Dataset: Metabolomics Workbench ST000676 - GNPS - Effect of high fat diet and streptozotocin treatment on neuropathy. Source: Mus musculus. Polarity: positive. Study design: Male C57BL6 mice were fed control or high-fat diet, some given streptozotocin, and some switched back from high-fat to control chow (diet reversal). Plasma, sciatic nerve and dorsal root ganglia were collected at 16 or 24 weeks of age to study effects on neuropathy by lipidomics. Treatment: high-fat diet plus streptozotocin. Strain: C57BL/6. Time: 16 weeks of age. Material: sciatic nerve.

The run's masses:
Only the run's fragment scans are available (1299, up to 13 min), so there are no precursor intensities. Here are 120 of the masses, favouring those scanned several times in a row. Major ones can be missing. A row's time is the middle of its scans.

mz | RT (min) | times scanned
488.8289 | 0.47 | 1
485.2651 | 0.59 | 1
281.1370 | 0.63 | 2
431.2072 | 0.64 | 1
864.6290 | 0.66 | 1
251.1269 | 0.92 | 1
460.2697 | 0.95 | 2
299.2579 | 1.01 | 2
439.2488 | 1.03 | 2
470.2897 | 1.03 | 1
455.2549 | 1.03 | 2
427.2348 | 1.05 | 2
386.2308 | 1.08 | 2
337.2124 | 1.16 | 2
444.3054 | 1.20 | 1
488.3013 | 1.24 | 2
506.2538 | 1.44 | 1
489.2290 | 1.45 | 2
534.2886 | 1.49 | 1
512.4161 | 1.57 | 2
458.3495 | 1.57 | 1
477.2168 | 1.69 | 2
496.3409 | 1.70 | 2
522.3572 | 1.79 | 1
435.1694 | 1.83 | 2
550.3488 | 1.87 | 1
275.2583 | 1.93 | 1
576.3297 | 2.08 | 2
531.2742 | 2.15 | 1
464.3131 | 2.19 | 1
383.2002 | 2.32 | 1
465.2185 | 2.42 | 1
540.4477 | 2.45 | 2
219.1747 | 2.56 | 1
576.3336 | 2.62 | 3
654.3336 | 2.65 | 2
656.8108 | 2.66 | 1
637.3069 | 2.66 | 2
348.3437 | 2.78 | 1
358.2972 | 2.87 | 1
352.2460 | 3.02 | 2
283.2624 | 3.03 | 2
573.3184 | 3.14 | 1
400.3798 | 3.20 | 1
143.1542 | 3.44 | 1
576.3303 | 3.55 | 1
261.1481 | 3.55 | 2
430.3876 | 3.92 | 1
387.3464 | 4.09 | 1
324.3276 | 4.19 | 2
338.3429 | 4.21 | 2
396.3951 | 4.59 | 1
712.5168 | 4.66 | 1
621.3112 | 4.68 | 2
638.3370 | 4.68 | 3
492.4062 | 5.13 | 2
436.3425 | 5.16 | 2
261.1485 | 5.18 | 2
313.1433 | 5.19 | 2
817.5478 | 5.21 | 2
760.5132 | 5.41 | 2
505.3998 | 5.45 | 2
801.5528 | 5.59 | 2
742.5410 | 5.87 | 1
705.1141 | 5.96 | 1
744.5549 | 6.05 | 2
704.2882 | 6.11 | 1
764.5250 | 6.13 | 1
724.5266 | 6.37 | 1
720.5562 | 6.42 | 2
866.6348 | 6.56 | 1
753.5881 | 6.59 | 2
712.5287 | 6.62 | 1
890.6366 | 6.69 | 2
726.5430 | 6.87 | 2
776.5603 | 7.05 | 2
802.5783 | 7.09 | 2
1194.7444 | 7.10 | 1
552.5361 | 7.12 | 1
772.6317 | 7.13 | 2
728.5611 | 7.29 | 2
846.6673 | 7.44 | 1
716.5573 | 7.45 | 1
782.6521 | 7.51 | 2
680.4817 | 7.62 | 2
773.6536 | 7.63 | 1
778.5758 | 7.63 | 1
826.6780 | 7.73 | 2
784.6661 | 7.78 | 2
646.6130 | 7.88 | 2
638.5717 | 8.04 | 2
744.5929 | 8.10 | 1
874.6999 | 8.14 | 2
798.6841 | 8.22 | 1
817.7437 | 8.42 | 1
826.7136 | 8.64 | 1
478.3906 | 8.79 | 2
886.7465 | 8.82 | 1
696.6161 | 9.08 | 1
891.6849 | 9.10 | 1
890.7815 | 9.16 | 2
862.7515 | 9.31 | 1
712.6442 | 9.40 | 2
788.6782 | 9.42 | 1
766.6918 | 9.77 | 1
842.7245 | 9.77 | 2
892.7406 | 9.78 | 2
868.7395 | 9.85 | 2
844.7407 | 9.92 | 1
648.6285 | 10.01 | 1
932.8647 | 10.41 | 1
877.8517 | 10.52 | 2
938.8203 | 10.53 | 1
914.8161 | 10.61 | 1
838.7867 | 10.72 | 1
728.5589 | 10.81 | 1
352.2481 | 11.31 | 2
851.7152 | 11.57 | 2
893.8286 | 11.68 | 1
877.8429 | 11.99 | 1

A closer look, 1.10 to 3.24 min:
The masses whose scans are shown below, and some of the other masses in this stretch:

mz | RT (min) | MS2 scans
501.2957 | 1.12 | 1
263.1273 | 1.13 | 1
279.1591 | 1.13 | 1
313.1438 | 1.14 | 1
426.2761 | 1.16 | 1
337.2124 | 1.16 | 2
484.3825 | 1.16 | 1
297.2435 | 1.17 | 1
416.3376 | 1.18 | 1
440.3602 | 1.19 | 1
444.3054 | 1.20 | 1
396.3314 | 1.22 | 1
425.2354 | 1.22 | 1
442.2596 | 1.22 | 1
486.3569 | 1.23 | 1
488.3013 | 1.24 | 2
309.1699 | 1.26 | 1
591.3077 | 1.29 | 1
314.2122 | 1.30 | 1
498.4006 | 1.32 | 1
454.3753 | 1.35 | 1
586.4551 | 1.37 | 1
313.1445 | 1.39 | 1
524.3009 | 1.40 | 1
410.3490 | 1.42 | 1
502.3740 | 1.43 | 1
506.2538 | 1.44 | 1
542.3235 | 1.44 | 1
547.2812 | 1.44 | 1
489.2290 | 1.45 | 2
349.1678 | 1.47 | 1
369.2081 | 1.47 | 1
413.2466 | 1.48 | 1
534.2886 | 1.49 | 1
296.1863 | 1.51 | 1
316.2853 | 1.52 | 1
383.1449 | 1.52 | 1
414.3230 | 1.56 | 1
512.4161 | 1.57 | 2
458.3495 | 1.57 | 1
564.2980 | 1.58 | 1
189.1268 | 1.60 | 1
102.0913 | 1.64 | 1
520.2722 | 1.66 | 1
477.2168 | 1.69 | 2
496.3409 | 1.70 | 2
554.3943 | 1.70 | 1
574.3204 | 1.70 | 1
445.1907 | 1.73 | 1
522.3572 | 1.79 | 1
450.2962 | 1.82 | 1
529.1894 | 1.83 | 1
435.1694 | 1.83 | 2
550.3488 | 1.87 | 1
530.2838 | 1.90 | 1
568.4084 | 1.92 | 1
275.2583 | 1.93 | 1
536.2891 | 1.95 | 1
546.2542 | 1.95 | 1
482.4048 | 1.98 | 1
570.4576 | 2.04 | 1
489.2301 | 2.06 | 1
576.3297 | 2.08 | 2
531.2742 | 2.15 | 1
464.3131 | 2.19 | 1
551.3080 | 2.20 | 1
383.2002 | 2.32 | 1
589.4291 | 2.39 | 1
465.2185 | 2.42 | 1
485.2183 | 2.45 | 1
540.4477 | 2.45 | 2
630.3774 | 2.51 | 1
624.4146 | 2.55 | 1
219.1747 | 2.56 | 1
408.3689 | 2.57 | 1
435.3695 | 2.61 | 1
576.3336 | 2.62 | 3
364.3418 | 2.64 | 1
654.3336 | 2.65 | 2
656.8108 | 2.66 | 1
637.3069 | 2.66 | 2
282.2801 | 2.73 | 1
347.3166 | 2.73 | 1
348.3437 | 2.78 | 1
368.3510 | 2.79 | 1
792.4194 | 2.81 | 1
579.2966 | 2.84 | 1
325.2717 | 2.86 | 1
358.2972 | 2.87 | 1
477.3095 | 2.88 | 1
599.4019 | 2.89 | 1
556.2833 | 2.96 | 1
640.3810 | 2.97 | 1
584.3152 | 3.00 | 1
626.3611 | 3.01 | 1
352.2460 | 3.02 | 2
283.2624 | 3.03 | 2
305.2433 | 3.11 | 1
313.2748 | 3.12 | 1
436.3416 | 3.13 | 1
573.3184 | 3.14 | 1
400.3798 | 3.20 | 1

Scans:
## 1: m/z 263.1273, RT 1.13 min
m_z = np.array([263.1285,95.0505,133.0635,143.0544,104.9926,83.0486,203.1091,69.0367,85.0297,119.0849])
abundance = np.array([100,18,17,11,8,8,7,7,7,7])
Composition C15H19O4+; not identified further. A better scan would help confirm this.

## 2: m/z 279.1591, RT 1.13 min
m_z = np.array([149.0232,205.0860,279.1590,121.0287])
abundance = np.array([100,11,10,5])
Likely formula C16H22O4 ([M+H]+, ion C16H23O4+).
Fragment ions:
121.0287 C7H5O2+
149.0232 C8H5O3+
205.0860 C12H13O3+ (loss of C4H10O)
279.1590 C16H23O4+ precursor
Possible structures for C16H22O4 [M+H]+ (probability):
Dibutyl phthalate, CCCCOC(=O)c1ccccc1C(=O)OCCCC, p=38%
Octyl hydrogen phthalate, CCCCCCCCOC(=O)c1ccccc1C(=O)O, p=9%
Diisobutyl phthalate, CC(C)COC(=O)c1ccccc1C(=O)OCC(C)C, p=8%
Butyl isobutyl phthalate, CCCCOC(=O)c1ccccc1C(=O)OCC(C)C, p=6%
something else, p=39%

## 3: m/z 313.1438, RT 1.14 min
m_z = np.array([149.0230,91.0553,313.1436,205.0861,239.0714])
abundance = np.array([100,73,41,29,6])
Likely Benzyl butyl phthalate, CCCCOC(=O)c1ccccc1C(=O)OCc1ccccc1 or a close isomer (C19H20O4, [M+H]+).
Fragment ions:
149.0230 C8H5O3+
205.0861 C12H13O3+
239.0714 C15H11O3+ (loss of C4H10O)
313.1436 C19H21O4+ precursor

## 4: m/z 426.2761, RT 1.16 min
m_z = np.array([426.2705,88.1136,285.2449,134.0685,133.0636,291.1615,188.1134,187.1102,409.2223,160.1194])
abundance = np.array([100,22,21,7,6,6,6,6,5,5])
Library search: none. No formula scored well.

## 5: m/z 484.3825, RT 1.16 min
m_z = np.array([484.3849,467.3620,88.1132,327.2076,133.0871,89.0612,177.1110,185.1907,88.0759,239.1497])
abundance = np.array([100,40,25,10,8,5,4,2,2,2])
Tentative composition C24H54NO8+. A better scan would help confirm this.

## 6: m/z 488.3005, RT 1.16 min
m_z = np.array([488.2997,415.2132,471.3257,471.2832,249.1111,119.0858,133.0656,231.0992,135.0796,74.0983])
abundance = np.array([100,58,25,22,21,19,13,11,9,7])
Tentative composition C28H42NO6+.
Fragment ions:
119.0858 C9H11+
133.0656 C9H9O+
135.0796 C9H11O+
249.1111 C14H17O4+
415.2132 C24H31O6+ (loss of C4H11N)
488.2997 C28H42NO6+ precursor

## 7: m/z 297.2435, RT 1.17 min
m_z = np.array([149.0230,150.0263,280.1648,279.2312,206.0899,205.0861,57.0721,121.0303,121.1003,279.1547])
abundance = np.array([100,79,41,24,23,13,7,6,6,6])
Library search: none. No formula scored well. Neutral losses: H2O to 279.2312. Low-mass fragments fit 121.1003 C9H13+.

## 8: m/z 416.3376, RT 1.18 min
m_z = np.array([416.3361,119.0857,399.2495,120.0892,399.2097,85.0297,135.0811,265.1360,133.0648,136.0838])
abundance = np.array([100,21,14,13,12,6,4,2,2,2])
Composition C23H46NO5+; not identified further.

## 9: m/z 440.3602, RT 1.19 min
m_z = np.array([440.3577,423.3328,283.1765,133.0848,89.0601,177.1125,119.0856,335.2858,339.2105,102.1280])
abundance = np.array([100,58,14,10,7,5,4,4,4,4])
Tentatively CCCCCCCCCCOCCOCCOCCOCCOCCOCCO or a related isomer (C22H46O7, [M+NH4]+).
Fragment ions:
89.0601 C4H9O2+
119.0856 C9H11+
177.1125 C8H17O4+
283.1765 C12H27O7+
423.3328 C22H47O7+ (loss of NH3)
440.3577 C22H50NO7+ precursor

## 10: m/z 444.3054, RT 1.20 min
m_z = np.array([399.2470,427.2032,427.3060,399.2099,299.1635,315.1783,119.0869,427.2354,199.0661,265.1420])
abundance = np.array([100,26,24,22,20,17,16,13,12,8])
Tentative composition C26H42N3OS+.

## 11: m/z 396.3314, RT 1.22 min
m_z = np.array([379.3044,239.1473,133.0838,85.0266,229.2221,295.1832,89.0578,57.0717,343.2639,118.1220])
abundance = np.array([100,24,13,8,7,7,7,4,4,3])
Likely formula C20H42O6 ([M+NH4]+, ion C20H46NO6+). A better scan would help confirm this.
Fragment ions:
239.1473 C10H23O6+
379.3044 C20H43O6+ (loss of NH3)
Possible structures for C20H42O6 [M+NH4]+ (probability):
2-[2-[2-[2-(2-decoxyethoxy)ethoxy]ethoxy]ethoxy]ethanol, CCCCCCCCCCOCCOCCOCCOCCOCCO, p=34%
something else, p=66%

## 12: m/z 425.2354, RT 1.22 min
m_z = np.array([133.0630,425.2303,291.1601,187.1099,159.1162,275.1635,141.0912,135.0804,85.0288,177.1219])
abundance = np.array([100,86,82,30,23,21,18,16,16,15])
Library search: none. No formula scored well. Low-mass fragments fit 159.1162 C12H15+, 141.0912 C8H13O2+, 85.0288 C4H5O2+.

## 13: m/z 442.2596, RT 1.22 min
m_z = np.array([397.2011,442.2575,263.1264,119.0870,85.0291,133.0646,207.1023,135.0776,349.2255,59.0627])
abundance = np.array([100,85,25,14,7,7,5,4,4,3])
Tentative composition C26H36NO5+. This ion alone may not settle the call.
Fragment ions:
85.0291 C4H5O2+
133.0646 C9H9O+
207.1023 C12H15O3+
263.1264 C15H19O4+
397.2011 C24H29O5+ (loss of C2H7N)
442.2575 C26H36NO5+ precursor

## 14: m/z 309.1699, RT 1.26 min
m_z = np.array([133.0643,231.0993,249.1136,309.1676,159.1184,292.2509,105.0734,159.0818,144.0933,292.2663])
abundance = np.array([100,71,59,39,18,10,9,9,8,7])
Tentative composition C17H25O5+. A better scan would help confirm this.

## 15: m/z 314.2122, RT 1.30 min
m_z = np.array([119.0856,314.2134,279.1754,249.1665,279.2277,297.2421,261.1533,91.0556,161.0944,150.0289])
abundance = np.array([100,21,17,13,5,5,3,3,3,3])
Tentative composition C20H28NO2+. A better scan would help confirm this.
Fragment ions:
119.0856 C9H11+
279.1754 C20H23O+ (loss of H2O + NH3)
314.2134 C20H28NO2+ precursor

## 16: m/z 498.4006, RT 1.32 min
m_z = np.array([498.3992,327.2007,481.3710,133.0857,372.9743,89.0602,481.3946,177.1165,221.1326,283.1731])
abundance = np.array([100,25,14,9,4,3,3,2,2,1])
Likely formula C25H52O8 ([M+NH4]+, ion C25H56NO8+).
Fragment ions:
89.0602 C4H9O2+
133.0857 C6H13O3+
327.2007 C14H31O8+
481.3710 C25H53O8+ (loss of NH3)
498.3992 C25H56NO8+ precursor

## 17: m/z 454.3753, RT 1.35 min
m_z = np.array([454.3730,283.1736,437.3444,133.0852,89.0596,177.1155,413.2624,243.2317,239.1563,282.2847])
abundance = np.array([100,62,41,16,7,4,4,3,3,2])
Tentatively CCCCCCCCCCCOCCOCCOCCOCCOCCOCCO or a related isomer (C23H48O7, [M+NH4]+).
Fragment ions:
89.0596 C4H9O2+
133.0852 C6H13O3+
243.2317 C15H31O2+
283.1736 C12H27O7+
437.3444 C23H49O7+ (loss of NH3)
454.3730 C23H52NO7+ precursor
Possible structures for C23H48O7 [M+NH4]+ (probability):
CCCCCCCCCCCOCCOCCOCCOCCOCCOCCO, p=39%
CCCCCCCCCC(C)OCCOCCOCCOCCOCCOCCO (in silico), p=3%
something else, p=58%

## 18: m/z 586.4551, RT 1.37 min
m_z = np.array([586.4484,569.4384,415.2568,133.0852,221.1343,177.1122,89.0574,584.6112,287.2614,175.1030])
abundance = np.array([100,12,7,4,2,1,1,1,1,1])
Composition C29H64NO10+; not identified further. A better scan would help confirm this.

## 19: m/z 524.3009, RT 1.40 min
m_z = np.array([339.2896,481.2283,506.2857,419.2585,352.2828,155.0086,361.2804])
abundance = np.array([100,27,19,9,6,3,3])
A weak lead: LPS 18:1, C24H46NO9P, [M+H]+.
Fragment ions:
339.2896 C21H39O3+
352.2828 C21H38NO3+
506.2857 C24H45NO8P+ (loss of H2O)

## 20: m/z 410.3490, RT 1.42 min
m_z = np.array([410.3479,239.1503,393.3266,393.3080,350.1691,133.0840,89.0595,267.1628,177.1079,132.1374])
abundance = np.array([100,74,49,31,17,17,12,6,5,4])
Composition C21H48NO6+; not identified further. A better scan would help confirm this.

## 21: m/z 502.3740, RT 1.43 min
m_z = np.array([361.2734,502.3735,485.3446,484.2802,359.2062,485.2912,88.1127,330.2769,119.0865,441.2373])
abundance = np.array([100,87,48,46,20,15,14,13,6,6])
Composition C27H52NO7+; not identified further.

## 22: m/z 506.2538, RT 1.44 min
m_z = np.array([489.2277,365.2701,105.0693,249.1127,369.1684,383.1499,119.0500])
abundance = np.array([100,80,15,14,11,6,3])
Tentative composition C30H36NO6+.
Fragment ions:
105.0693 C8H9+
249.1127 C14H17O4+
369.1684 C22H25O5+
383.1499 C22H23O6+
489.2277 C30H33O6+ (loss of NH3)

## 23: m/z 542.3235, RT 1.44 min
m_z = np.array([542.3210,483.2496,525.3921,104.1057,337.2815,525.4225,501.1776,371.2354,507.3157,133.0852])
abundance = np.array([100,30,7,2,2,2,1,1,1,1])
Likely formula C26H50NO7P ([M+Na]+, ion C26H50NNaO7P+). Class: Glycerophospholipids. A better scan would help confirm this.
Fragment ions:
371.2354 C20H36O4P+
483.2496 C23H41NaO7P+ (loss of C3H9N)
542.3210 C26H50NNaO7P+ precursor

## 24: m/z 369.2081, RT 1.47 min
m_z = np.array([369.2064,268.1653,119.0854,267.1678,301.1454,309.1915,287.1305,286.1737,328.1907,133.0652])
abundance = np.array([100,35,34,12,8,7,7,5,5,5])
Tentative composition C23H29O4+. A better scan would help confirm this.
Fragment ions:
119.0854 C9H11+
133.0652 C9H9O+
268.1653 C15H24O4+•
369.2064 C23H29O4+ precursor

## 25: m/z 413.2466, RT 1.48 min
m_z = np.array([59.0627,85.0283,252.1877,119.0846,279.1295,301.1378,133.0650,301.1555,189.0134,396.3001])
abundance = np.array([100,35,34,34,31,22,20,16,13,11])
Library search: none. No formula scored well. Low-mass fragments fit 119.0846 C9H11+, 85.0283 C4H5O2+.

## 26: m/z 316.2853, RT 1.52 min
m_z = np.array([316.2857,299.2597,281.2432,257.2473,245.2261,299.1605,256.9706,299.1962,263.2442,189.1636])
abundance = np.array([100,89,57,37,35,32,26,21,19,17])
Composition C18H38NO3+; not identified further.

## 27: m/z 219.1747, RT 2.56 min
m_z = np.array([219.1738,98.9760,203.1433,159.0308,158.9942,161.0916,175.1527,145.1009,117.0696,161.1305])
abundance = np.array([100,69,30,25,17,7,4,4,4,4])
Tentative composition C15H23O+. The call may need more than this one scan.

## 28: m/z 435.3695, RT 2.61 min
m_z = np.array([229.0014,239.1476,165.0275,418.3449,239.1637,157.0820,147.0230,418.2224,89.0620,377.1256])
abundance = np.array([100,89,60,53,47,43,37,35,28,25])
Tentative composition C24H51O6+. A better scan would help confirm this.

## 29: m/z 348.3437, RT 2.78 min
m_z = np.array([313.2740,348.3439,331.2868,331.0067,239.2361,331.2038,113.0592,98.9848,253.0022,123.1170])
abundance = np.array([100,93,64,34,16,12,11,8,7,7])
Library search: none. No formula scored well. Low-mass fragments fit 123.1170 C9H15+.

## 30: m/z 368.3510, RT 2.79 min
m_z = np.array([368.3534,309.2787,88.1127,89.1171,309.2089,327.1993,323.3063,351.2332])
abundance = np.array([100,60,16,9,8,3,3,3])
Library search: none. Formula candidates: C23H46NO2+, score 0.30. Low-mass fragments fit 88.1127 C5H14N+.

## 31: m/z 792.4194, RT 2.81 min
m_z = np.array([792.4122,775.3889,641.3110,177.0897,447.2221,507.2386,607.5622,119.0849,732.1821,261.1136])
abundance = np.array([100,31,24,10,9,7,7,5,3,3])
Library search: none. No formula scored well. Neutral losses: NH3 to 775.3889. Low-mass fragments fit 119.0849 C9H11+.

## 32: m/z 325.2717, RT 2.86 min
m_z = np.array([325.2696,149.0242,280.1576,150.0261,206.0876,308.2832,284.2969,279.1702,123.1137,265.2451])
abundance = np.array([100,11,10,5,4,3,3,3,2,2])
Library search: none. No formula scored well.

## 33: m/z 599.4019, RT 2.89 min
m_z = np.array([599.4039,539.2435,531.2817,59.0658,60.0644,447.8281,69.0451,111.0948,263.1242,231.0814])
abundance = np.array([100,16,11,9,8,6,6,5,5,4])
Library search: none. No formula scored well. Low-mass fragments fit 69.0451 C3H5N2+.

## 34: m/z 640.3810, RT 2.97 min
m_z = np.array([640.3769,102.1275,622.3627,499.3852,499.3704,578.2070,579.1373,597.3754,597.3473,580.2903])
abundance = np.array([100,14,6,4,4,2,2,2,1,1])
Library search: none. No formula scored well. Neutral losses: HNCO to 597.3754. Low-mass fragments fit 102.1275 C6H16N+.

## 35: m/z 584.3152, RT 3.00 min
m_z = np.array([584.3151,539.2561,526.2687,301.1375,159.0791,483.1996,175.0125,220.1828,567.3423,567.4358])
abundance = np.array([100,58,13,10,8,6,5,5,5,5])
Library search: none. No formula scored well. Neutral losses: C2H7N to 539.2561.

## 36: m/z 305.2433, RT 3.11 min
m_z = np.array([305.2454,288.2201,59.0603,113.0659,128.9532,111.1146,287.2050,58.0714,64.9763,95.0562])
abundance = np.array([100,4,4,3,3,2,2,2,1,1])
Tentative composition C15H33N2O4+. This ion alone may not settle the call.

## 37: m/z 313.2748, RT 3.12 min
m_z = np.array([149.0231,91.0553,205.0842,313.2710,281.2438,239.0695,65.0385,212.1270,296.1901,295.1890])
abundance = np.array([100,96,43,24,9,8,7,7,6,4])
Tentative composition C19H37O3+. May be an in-source fragment.

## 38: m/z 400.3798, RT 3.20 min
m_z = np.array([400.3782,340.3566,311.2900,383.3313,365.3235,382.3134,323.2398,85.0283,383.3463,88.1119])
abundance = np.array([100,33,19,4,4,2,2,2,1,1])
Composition C24H50NO3+; not identified further. A better scan would help confirm this.
Fragment ions:
85.0283 C4H5O2+
340.3566 C22H46NO+ (loss of C2H4O2)
400.3782 C24H50NO3+ precursor

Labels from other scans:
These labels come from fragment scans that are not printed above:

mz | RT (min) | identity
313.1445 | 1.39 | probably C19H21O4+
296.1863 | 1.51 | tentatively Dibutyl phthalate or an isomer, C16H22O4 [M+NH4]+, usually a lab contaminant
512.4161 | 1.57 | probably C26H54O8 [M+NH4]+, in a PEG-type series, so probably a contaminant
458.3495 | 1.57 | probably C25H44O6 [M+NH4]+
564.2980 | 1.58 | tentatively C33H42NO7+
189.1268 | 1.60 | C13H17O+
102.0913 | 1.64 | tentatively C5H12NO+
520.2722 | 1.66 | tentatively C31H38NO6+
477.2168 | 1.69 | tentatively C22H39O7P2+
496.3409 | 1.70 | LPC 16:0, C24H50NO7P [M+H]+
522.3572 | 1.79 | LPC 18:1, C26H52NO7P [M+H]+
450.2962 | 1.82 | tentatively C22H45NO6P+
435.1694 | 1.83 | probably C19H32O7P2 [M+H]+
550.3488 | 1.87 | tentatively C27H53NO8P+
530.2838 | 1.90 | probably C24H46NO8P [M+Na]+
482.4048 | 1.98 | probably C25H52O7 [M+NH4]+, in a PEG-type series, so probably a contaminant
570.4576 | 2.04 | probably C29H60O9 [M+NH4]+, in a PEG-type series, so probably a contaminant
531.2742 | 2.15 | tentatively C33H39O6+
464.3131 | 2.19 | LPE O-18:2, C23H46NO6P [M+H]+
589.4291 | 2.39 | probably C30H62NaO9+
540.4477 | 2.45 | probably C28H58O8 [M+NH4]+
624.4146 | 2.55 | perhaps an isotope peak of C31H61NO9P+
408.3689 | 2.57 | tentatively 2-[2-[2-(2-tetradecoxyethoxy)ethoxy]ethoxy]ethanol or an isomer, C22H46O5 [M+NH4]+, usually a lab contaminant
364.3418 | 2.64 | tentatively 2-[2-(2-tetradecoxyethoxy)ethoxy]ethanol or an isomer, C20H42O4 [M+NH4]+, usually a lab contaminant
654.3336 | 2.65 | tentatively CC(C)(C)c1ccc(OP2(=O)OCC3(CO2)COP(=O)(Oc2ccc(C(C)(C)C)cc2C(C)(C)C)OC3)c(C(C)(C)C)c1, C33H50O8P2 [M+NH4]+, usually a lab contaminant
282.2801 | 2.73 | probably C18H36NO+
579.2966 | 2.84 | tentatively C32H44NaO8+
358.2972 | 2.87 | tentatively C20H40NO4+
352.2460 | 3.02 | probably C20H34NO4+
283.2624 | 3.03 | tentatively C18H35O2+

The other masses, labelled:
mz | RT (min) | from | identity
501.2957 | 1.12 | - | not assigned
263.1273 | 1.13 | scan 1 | probably C15H19O4+
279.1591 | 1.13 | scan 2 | probably C16H22O4 [M+H]+
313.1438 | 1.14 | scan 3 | likely Benzyl butyl phthalate or an isomer, C19H20O4 [M+H]+, usually a lab contaminant
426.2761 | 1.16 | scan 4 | not assigned
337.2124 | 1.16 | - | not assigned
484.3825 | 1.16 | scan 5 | tentatively C24H54NO8+
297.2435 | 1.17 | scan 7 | not assigned
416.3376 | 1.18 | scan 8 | probably C23H46NO5+
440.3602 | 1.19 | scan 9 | tentatively CCCCCCCCCCOCCOCCOCCOCCOCCOCCO or an isomer, C22H46O7 [M+NH4]+, usually a lab contaminant
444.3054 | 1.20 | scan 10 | tentatively C26H42N3OS+
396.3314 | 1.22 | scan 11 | probably C20H42O6 [M+NH4]+
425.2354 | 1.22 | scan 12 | not assigned
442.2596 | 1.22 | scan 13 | tentatively C26H36NO5+
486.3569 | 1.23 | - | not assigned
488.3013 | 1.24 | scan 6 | tentatively C28H42NO6+
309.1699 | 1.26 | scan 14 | tentatively C17H25O5+
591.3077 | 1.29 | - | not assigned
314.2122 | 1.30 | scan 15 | tentatively C20H28NO2+
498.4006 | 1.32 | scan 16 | probably C25H52O8 [M+NH4]+, in a PEG-type series, so probably a contaminant
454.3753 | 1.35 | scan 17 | tentatively CCCCCCCCCCCOCCOCCOCCOCCOCCOCCO or an isomer, C23H48O7 [M+NH4]+, usually a lab contaminant
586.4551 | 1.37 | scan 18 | probably C29H64NO10+, in a PEG-type series, so probably a contaminant
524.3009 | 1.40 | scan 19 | tentatively LPS 18:1, C24H46NO9P [M+H]+
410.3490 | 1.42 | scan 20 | probably C21H48NO6+, in a PEG-type series, so probably a contaminant
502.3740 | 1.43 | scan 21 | probably C27H52NO7+
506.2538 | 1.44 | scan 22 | tentatively C30H36NO6+
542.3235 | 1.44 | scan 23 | probably C26H50NO7P [M+Na]+
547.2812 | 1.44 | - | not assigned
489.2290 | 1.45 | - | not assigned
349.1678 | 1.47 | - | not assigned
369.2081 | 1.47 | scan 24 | tentatively C23H29O4+
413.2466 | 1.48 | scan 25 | not assigned
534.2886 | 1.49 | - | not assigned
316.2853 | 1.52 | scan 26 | probably C18H38NO3+
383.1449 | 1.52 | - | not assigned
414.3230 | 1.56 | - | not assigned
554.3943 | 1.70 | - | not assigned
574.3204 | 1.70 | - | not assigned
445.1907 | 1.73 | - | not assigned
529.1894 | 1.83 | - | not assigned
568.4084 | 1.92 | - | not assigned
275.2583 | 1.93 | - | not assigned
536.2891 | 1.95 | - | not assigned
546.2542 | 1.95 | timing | probably [M+K]+ of the molecule that gives 530.2838 (C24H46NO8P)
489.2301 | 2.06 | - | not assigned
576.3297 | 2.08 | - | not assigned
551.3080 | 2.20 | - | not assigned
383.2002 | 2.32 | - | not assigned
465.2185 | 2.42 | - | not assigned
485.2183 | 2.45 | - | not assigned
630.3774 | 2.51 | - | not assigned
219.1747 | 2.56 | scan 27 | tentatively C15H23O+
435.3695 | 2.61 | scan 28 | tentatively C24H51O6+
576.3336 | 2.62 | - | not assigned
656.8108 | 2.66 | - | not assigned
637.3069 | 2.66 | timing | probably [M+H]+ of the molecule that gives 654.3336 (C33H50O8P2), usually a lab contaminant
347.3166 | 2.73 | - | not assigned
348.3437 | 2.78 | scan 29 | not assigned
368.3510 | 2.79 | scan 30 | not assigned
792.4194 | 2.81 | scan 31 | not assigned
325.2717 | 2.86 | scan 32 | not assigned
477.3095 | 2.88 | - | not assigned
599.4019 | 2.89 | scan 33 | not assigned
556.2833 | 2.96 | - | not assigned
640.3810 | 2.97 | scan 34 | not assigned
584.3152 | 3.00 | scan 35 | not assigned
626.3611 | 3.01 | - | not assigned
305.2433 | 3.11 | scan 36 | tentatively C15H33N2O4+
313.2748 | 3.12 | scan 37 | tentatively C19H37O3+
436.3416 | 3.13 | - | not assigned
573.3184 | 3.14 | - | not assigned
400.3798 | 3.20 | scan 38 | probably C24H50NO3+

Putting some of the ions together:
- At 1.90 min, 2 masses probably come from one molecule, C24H46NO8P: 530.2838 [M+Na]+ and 546.2542 [M+K]+.
- At 2.65 min, 2 masses probably come from one molecule, tentatively CC(C)(C)c1ccc(OP2(=O)OCC3(CO2)COP(=O)(Oc2ccc(C(C)(C)C)cc2C(C)(C)C)OC3)c(C(C)(C)C)c1 (C33H50O8P2), usually a lab contaminant: 654.3336 [M+NH4]+ and 637.3069 [M+H]+.